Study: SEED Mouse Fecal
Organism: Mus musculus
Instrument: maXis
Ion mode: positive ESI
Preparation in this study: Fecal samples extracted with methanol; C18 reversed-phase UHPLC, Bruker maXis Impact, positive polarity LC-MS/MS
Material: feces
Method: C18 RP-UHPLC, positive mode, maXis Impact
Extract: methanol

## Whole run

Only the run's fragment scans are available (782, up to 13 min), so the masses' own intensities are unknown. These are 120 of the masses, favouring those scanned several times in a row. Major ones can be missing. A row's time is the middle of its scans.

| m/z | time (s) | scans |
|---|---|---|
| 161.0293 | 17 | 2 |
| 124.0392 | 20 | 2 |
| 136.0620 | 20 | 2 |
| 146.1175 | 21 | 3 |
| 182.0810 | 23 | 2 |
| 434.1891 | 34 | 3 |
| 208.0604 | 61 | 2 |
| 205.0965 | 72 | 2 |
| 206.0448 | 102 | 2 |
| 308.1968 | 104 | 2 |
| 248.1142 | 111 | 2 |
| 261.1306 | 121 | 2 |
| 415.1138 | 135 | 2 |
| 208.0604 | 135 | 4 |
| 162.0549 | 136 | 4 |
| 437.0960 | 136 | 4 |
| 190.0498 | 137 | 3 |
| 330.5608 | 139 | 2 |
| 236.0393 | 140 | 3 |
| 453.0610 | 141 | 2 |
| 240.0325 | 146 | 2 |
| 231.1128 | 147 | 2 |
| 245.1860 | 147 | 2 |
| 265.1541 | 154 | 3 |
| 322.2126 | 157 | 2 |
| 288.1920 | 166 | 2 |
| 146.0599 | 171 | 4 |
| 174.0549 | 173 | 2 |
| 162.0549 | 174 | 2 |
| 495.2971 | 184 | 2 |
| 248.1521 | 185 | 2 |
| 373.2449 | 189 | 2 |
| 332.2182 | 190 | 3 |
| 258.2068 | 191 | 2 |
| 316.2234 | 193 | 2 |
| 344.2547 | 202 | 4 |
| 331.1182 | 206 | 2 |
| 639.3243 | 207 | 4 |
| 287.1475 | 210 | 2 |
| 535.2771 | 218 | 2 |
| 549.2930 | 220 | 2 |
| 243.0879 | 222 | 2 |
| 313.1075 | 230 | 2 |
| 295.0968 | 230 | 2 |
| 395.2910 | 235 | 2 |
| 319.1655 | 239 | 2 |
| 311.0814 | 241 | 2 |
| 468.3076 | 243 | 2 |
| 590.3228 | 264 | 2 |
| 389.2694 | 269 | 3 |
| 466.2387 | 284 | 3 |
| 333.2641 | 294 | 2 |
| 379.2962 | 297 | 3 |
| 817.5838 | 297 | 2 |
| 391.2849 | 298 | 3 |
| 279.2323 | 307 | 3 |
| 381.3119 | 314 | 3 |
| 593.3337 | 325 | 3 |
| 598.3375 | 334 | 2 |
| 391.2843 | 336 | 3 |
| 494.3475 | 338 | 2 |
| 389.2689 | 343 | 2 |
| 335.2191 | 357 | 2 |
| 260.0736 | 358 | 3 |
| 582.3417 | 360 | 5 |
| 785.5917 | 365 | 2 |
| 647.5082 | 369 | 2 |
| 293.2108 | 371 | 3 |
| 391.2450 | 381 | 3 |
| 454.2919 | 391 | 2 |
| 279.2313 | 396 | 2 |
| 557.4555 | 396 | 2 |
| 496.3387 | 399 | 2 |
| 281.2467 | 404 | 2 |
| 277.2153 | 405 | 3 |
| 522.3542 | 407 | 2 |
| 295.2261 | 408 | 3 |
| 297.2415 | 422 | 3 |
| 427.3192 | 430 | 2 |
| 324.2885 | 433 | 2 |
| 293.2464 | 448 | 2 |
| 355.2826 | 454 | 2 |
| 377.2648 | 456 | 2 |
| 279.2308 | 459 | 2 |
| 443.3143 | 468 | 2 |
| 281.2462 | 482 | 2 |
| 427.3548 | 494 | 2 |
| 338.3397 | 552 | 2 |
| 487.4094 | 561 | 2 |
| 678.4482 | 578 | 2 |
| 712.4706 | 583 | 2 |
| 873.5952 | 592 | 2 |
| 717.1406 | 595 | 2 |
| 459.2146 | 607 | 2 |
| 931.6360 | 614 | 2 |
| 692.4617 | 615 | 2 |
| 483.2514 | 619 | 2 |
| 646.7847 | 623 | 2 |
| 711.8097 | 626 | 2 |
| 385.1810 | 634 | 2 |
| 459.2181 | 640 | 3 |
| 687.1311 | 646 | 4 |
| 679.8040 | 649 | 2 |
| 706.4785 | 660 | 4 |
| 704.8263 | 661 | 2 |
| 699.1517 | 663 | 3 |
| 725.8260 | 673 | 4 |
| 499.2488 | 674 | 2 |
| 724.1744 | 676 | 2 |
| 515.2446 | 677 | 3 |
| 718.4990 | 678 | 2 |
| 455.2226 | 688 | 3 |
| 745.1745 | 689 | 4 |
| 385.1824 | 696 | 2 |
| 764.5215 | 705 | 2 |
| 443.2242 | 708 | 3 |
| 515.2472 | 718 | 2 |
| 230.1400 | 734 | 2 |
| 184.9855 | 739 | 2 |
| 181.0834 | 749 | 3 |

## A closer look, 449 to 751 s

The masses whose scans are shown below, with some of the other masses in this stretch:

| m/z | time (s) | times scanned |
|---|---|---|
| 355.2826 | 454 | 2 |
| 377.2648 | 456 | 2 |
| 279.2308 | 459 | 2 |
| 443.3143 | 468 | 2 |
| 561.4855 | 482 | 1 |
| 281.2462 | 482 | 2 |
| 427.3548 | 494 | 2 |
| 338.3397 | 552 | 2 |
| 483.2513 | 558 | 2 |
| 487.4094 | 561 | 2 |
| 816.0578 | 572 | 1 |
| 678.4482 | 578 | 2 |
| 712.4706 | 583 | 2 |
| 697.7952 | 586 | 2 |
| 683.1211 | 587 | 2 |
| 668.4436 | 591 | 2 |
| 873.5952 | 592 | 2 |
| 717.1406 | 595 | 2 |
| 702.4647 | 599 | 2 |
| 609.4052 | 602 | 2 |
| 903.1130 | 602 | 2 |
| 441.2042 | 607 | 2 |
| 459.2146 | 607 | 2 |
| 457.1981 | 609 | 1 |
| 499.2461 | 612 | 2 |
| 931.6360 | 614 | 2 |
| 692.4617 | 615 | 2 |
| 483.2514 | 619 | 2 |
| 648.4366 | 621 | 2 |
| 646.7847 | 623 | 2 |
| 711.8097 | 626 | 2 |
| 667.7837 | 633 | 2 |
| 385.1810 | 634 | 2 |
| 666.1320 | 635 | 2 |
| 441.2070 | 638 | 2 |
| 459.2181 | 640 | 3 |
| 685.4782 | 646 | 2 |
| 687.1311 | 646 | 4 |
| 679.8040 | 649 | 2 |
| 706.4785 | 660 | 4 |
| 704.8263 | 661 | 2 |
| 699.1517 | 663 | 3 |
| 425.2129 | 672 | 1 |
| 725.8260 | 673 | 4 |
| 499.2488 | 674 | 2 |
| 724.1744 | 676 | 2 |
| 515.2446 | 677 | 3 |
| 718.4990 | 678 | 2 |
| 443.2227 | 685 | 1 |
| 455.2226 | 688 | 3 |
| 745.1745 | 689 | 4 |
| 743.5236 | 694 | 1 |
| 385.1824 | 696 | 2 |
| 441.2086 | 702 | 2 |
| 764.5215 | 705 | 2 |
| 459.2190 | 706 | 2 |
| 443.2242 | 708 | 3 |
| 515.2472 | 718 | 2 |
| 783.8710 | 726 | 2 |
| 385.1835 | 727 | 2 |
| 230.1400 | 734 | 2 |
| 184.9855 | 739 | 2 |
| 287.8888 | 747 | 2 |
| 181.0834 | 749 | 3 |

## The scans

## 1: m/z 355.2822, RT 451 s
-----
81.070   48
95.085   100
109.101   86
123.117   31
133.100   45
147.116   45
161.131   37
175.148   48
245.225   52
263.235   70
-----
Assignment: Likely formula C21H38O4 ([M+H]+, ion C21H39O4+).
Peak assignments:
  263.235 = C18H31O+ (loss of C3H8O3)
  245.225 = C18H29+
  175.148 = C13H19+
  161.131 = C12H17+
  147.116 = C11H15+
  133.100 = C10H13+
  123.117 = C9H15+
  109.101 = C8H13+
  95.085 = C7H11+
  81.070 = C6H9+

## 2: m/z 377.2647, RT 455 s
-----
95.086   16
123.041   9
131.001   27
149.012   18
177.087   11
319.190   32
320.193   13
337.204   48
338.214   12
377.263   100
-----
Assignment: Comes out with scan 1, and together they fit one molecule, C21H38O4, as [M+H]+ there and [M+Na]+ here. The ion is then C21H38NaO4+.

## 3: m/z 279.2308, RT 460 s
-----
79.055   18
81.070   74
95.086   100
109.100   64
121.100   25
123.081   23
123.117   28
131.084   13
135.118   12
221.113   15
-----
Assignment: Probably FA 18:3, C18H30O2, as [M+H]+.
Peak assignments:
  131.084 = C10H11+
  123.117 = C9H15+ (loss of C9H16O2)
  123.081 = C8H11O+ (loss of C10H20O)
  121.100 = C9H13+ (loss of C9H18O2)
  109.100 = C8H13+ (loss of C10H18O2)
  95.086 = C7H11+ (loss of C11H20O2)
  81.070 = C6H9+ (loss of C12H22O2)
  79.055 = C6H7+

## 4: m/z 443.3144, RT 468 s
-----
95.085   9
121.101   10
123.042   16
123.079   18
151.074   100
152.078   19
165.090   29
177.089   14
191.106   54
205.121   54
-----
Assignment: Tentatively CC(=CCCC1(C)CCc2c(C)c(O)cc(C)c2O1)CCC=C(C)CCCC(C)C(=O)O or a related isomer (C28H42O4, [M+H]+). Class: Prenol lipids.
Chance of each structure for C28H42O4 [M+H]+:
  CC(=CCCC1(C)CCc2c(C)c(O)cc(C)c2O1)CCC=C(C)CCCC(C)C(=O)O: 0.08
  COc1cc(C)c2c(c1)CCC(C)(CCC=C(C)CCC=C(C)CCCC(C)C(=O)O)O2: 0.08
  CC(=CCCC1(C)CCc2cc(O)c(C)c(C)c2O1)CCC=C(C)CCCC(C)C(=O)O (in silico): 0.07
  COC(=O)C(C)CCCC(C)=CCCC(C)=CCCC1(C)CCc2cc(O)cc(C)c2O1: 0.04
  not listed: 0.73
Peak assignments:
  205.121 = C13H17O2+
  191.106 = C12H15O2+
  165.090 = C10H13O2+
  151.074 = C9H11O2+
  123.079 = C8H11O+
  123.042 = C7H7O2+
  121.101 = C9H13+
  95.085 = C7H11+

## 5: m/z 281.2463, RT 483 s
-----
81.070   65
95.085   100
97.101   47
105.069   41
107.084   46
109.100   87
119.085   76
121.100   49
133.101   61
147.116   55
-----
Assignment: Tentatively the lipid FA 18:1;O (C18H34O3, [M+H-H2O]+).
Peak assignments:
  147.116 = C11H15+
  133.101 = C10H13+
  121.100 = C9H13+ (loss of C9H20O2)
  119.085 = C9H11+
  109.100 = C8H13+ (loss of C10H20O2)
  107.084 = C8H11+ (loss of C10H22O2)
  105.069 = C8H9+
  97.101 = C7H13+ (loss of C11H20O2)
  95.085 = C7H11+ (loss of C11H22O2)
  81.070 = C6H9+

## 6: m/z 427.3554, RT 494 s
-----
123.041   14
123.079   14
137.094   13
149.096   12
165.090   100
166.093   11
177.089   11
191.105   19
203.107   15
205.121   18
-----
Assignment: Likely formula C29H46O2 ([M+H]+, ion C29H47O2+). A better scan would help confirm this.
Chance of each structure for C29H46O2 [M+H]+:
  CC(C)=CCCC(C)=CCCC(C)CCCC1(C)CCc2c(C)c(O)c(C)c(C)c2O1: 0.10
  Cc1c(C)c2c(c(C)c1O)CCC(C)(CCCC(C)CC=CC(C)C=CCC(C)C)O2: 0.03
  not listed: 0.87
Peak assignments:
  205.121 = C13H17O2+
  203.107 = C13H15O2+
  191.105 = C12H15O2+
  177.089 = C11H13O2+
  165.090 = C10H13O2+
  149.096 = C10H13O+
  137.094 = C9H13O+
  123.079 = C8H11O+

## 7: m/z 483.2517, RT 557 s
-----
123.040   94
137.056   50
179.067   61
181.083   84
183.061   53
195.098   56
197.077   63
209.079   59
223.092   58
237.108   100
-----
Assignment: Tentative composition C23H40NaO9+. A better scan would help confirm this.
Peak assignments:
  237.108 = C11H18NaO4+
  223.092 = C10H16NaO4+
  197.077 = C8H14NaO4+
  195.098 = C9H16NaO3+
  183.061 = C7H12NaO4+
  181.083 = C8H14NaO3+
  179.067 = C8H12NaO3+
  137.056 = C6H10NaO2+
  123.040 = C5H8NaO2+

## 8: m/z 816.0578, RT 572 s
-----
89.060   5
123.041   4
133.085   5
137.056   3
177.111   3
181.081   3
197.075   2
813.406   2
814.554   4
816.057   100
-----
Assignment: By mass alone: 89.060 C4H9O2+. Often a marker: 89.060 (polyethylene glycol unit); isomers are possible.

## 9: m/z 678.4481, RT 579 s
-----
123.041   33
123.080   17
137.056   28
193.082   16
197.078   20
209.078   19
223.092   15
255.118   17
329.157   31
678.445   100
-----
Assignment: Not annotated.

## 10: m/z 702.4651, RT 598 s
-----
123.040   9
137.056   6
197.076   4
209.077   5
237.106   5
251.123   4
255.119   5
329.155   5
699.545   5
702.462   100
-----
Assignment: No annotation.

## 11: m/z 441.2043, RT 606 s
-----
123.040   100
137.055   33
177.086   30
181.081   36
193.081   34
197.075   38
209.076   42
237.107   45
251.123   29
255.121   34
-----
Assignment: Tentative composition C20H34NaO9+. A better scan would help confirm this. Some main peaks are unassigned, so the spectrum may be mixed.

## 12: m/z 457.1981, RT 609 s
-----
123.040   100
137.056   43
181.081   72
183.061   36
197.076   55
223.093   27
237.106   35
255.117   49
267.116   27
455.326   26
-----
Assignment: No annotation.

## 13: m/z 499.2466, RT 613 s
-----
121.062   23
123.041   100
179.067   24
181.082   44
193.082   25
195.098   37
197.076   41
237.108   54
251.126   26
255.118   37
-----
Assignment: Tentative composition C23H40NaO10+. A better scan would help confirm this.
Peak assignments:
  237.108 = C11H18NaO4+
  195.098 = C9H16NaO3+
  193.082 = C9H14NaO3+
  181.082 = C8H14NaO3+
  179.067 = C8H12NaO3+
  123.041 = C5H8NaO2+
  121.062 = C6H10NaO+

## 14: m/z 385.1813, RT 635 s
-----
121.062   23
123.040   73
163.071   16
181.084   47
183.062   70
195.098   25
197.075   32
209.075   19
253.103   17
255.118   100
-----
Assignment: Tentative composition C17H30NaO8+.
Peak assignments:
  255.118 = C11H20NaO5+ (loss of C6H10O3)
  253.103 = C11H18NaO5+ (loss of C6H12O3)
  195.098 = C9H16NaO3+ (loss of C8H14O5)
  183.062 = C7H12NaO4+
  123.040 = C5H8NaO2+
  121.062 = C6H10NaO+

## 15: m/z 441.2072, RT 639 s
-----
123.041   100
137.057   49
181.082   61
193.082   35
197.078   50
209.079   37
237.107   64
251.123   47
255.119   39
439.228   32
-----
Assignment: Tentative composition C20H34NaO9+. A better scan would help confirm this.
Peak assignments:
  255.119 = C11H20NaO5+ (loss of C9H14O4)
  251.123 = C12H20NaO4+ (loss of C8H14O5)
  237.107 = C11H18NaO4+
  197.078 = C8H14NaO4+
  193.082 = C9H14NaO3+
  181.082 = C8H14NaO3+
  137.057 = C6H10NaO2+
  123.041 = C5H8NaO2+

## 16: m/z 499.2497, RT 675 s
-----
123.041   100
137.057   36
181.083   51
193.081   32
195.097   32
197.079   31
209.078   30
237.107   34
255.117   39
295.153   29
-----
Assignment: Tentative composition C23H40NaO10+. A better scan would help confirm this.
Peak assignments:
  255.117 = C20H15+
  209.078 = C9H14NaO4+
  195.097 = C9H16NaO3+
  181.083 = C8H14NaO3+
  137.057 = C6H10NaO2+
  123.041 = C5H8NaO2+

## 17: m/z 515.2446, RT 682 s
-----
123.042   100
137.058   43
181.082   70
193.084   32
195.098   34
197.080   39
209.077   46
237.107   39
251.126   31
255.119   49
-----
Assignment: Tentative composition C21H35N6O9+. This spectrum alone may not be enough to confirm it.

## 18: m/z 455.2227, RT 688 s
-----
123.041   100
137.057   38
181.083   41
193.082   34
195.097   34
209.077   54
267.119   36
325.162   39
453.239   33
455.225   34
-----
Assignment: Likely formula C21H36O9 ([M+Na]+, ion C21H36NaO9+). A better scan would help confirm this.
Peak assignments:
  455.225 = C21H36NaO9+ precursor
  267.119 = C12H20NaO5+ (loss of C9H16O4)
  209.077 = C9H14NaO4+
  195.097 = C9H16NaO3+
  193.082 = C9H14NaO3+
  181.083 = C8H14NaO3+
  137.057 = C6H10NaO2+
  123.041 = C5H8NaO2+

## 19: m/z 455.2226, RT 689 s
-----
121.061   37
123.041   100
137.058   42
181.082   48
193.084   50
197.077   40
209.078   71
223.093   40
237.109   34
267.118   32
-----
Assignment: Tentative composition C21H36NaO9+. A better scan would help confirm this.
Peak assignments:
  267.118 = C12H20NaO5+ (loss of C9H16O4)
  237.109 = C11H18NaO4+
  223.093 = C10H16NaO4+
  209.078 = C9H14NaO4+
  197.077 = C8H14NaO4+
  181.082 = C8H14NaO3+
  123.041 = C5H8NaO2+
  121.061 = C6H10NaO+

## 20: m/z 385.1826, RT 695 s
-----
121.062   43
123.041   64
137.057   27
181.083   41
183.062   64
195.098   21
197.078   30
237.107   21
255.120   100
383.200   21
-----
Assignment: Tentative composition C17H30NaO8+.
Peak assignments:
  197.078 = C8H14NaO4+ (loss of C9H16O4)
  195.098 = C9H16NaO3+ (loss of C8H14O5)
  183.062 = C7H12NaO4+
  181.083 = C8H14NaO3+
  137.057 = C6H10NaO2+
  123.041 = C5H8NaO2+
  121.062 = C6H10NaO+

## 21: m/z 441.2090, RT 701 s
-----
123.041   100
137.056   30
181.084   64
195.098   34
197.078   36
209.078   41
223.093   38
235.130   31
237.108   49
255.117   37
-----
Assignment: Likely formula C20H34O9 ([M+Na]+, ion C20H34NaO9+). A better scan would help confirm this.
Peak assignments:
  237.108 = C11H18NaO4+
  223.093 = C10H16NaO4+
  209.078 = C9H14NaO4+
  197.078 = C8H14NaO4+
  195.098 = C9H16NaO3+
  137.056 = C6H10NaO2+
  123.041 = C5H8NaO2+

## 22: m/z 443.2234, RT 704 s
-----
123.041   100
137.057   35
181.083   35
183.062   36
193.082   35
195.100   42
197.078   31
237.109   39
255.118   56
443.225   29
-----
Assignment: Tentative composition C20H36NaO9+. A better scan would help confirm this.
Peak assignments:
  443.225 = C20H36NaO9+ precursor
  255.118 = C11H20NaO5+ (loss of C9H16O4)
  237.109 = C11H18NaO4+
  197.078 = C8H14NaO4+
  193.082 = C9H14NaO3+
  183.062 = C7H12NaO4+
  181.083 = C8H14NaO3+
  137.057 = C6H10NaO2+
  123.041 = C5H8NaO2+

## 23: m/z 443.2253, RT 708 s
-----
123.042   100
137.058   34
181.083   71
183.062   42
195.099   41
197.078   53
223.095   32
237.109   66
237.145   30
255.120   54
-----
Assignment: Tentative composition C20H36NaO9+. Another ion of the same compound would help confirm this.
Peak assignments:
  255.120 = C11H20NaO5+ (loss of C9H16O4)
  237.145 = C12H22NaO3+
  237.109 = C11H18NaO4+
  197.078 = C8H14NaO4+
  195.099 = C9H16NaO3+
  183.062 = C7H12NaO4+
  181.083 = C8H14NaO3+

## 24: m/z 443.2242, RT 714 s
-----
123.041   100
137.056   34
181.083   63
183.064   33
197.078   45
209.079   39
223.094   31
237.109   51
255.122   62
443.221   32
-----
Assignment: Tentative composition C20H36NaO9+. Another ion of the same compound would help confirm this.
Peak assignments:
  443.221 = C20H36NaO9+ precursor
  197.078 = C8H14NaO4+
  181.083 = C8H14NaO3+
  137.056 = C6H10NaO2+
  123.041 = C5H8NaO2+

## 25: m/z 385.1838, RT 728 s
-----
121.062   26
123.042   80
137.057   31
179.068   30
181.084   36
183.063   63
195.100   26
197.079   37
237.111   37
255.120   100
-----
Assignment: Tentative composition C17H30NaO8+.
Peak assignments:
  237.111 = C11H18NaO4+ (loss of C6H12O4)
  183.063 = C7H12NaO4+
  181.084 = C8H14NaO3+
  179.068 = C8H12NaO3+
  137.057 = C6H10NaO2+
  123.042 = C5H8NaO2+
  121.062 = C6H10NaO+

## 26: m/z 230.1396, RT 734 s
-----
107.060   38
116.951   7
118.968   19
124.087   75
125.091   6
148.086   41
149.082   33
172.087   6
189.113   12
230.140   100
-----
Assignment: Ion formula C12H16N5+; adduct and structure open.
Peak assignments:
  230.140 = C12H16N5+ precursor
  189.113 = C10H13N4+ (loss of C2H3N)
  172.087 = C10H10N3+ (loss of C2H6N2)
  149.082 = C7H9N4+ (loss of C5H7N)
  148.086 = C8H10N3+ (loss of C4H6N2)
  124.087 = C6H10N3+ (loss of C6H6N2)
  107.060 = C6H7N2+ (loss of C6H9N3)

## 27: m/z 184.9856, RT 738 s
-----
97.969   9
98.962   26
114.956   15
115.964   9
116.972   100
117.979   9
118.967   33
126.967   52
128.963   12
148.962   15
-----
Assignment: Likely inorganic or metal-containing ion.

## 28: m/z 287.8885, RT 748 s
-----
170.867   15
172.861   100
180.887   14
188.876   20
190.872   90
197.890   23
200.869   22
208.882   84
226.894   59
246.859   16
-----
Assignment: Likely inorganic or metal-containing ion.

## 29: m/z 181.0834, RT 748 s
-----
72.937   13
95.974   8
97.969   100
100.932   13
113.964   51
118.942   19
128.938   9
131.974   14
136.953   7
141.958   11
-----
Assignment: Likely inorganic or metal-containing ion.

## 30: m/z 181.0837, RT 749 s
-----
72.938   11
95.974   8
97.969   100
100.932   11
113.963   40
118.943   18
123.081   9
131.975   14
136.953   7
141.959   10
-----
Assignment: Likely inorganic or metal-containing ion.

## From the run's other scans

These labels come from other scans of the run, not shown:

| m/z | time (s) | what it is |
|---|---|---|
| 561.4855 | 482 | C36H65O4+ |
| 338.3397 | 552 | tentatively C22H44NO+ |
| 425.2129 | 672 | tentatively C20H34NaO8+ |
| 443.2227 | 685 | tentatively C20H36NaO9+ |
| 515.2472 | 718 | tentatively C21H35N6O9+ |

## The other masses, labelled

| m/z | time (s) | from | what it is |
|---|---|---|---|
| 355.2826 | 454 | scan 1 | probably C21H38O4 [M+H]+ |
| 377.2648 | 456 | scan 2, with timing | probably [M+Na]+ of the molecule that gives 355.2826 (C21H38O4) |
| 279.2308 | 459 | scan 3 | likely FA 18:3, C18H30O2 [M+H]+ |
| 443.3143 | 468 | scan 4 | tentatively CC(=CCCC1(C)CCc2c(C)c(O)cc(C)c2O1)CCC=C(C)CCCC(C)C(=O)O or an isomer, C28H42O4 [M+H]+ |
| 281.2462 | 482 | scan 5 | tentatively FA 18:1;O, C18H34O3 [M+H-H2O]+ |
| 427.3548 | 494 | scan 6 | probably C29H46O2 [M+H]+ |
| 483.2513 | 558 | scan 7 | tentatively C23H40NaO9+ |
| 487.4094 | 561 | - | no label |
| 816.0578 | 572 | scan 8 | no label |
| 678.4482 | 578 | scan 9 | no label |
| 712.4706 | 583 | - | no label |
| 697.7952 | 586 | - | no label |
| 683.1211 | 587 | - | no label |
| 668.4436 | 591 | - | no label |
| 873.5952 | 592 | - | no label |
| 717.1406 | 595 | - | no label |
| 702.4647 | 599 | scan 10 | no label |
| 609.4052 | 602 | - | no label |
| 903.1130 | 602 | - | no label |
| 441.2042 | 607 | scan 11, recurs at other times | tentatively C20H34NaO9+ (the spectrum may be mixed) (perhaps background, or a peak's tail) |
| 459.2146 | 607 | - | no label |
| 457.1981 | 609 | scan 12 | no label |
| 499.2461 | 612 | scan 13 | tentatively C23H40NaO10+ |
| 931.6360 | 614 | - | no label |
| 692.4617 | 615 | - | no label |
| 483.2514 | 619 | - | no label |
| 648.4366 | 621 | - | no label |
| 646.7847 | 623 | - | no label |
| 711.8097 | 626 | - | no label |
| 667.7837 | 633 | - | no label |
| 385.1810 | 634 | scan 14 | tentatively C17H30NaO8+ |
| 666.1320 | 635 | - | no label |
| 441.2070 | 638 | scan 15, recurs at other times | tentatively C20H34NaO9+ (perhaps background, or a peak's tail) |
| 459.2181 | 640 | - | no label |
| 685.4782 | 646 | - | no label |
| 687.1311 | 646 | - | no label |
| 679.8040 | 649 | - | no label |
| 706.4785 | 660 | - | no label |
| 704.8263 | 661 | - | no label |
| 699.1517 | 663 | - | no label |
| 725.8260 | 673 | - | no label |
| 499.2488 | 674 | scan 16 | tentatively C23H40NaO10+ |
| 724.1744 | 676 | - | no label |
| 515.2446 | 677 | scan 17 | tentatively C21H35N6O9+ |
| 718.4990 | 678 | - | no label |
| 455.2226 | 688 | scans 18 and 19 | probably C21H36O9 [M+Na]+ |
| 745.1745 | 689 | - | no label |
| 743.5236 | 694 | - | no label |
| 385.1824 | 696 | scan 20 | tentatively C17H30NaO8+ |
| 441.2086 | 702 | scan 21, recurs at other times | probably C20H34O9 [M+Na]+ (perhaps background, or a peak's tail) |
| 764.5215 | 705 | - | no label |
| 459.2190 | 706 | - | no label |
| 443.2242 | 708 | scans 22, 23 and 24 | tentatively C20H36NaO9+ |
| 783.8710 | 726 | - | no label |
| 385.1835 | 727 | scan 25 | tentatively C17H30NaO8+ |
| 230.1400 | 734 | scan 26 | C12H16N5+ |
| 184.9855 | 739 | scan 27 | probably an inorganic or metal-containing ion |
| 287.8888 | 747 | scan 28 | probably an inorganic or metal-containing ion |
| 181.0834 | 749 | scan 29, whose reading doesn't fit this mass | no label |

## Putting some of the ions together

- At 454 s, 2 masses probably come from one molecule, C21H38O4: 355.2826 [M+H]+ and 377.2648 [M+Na]+.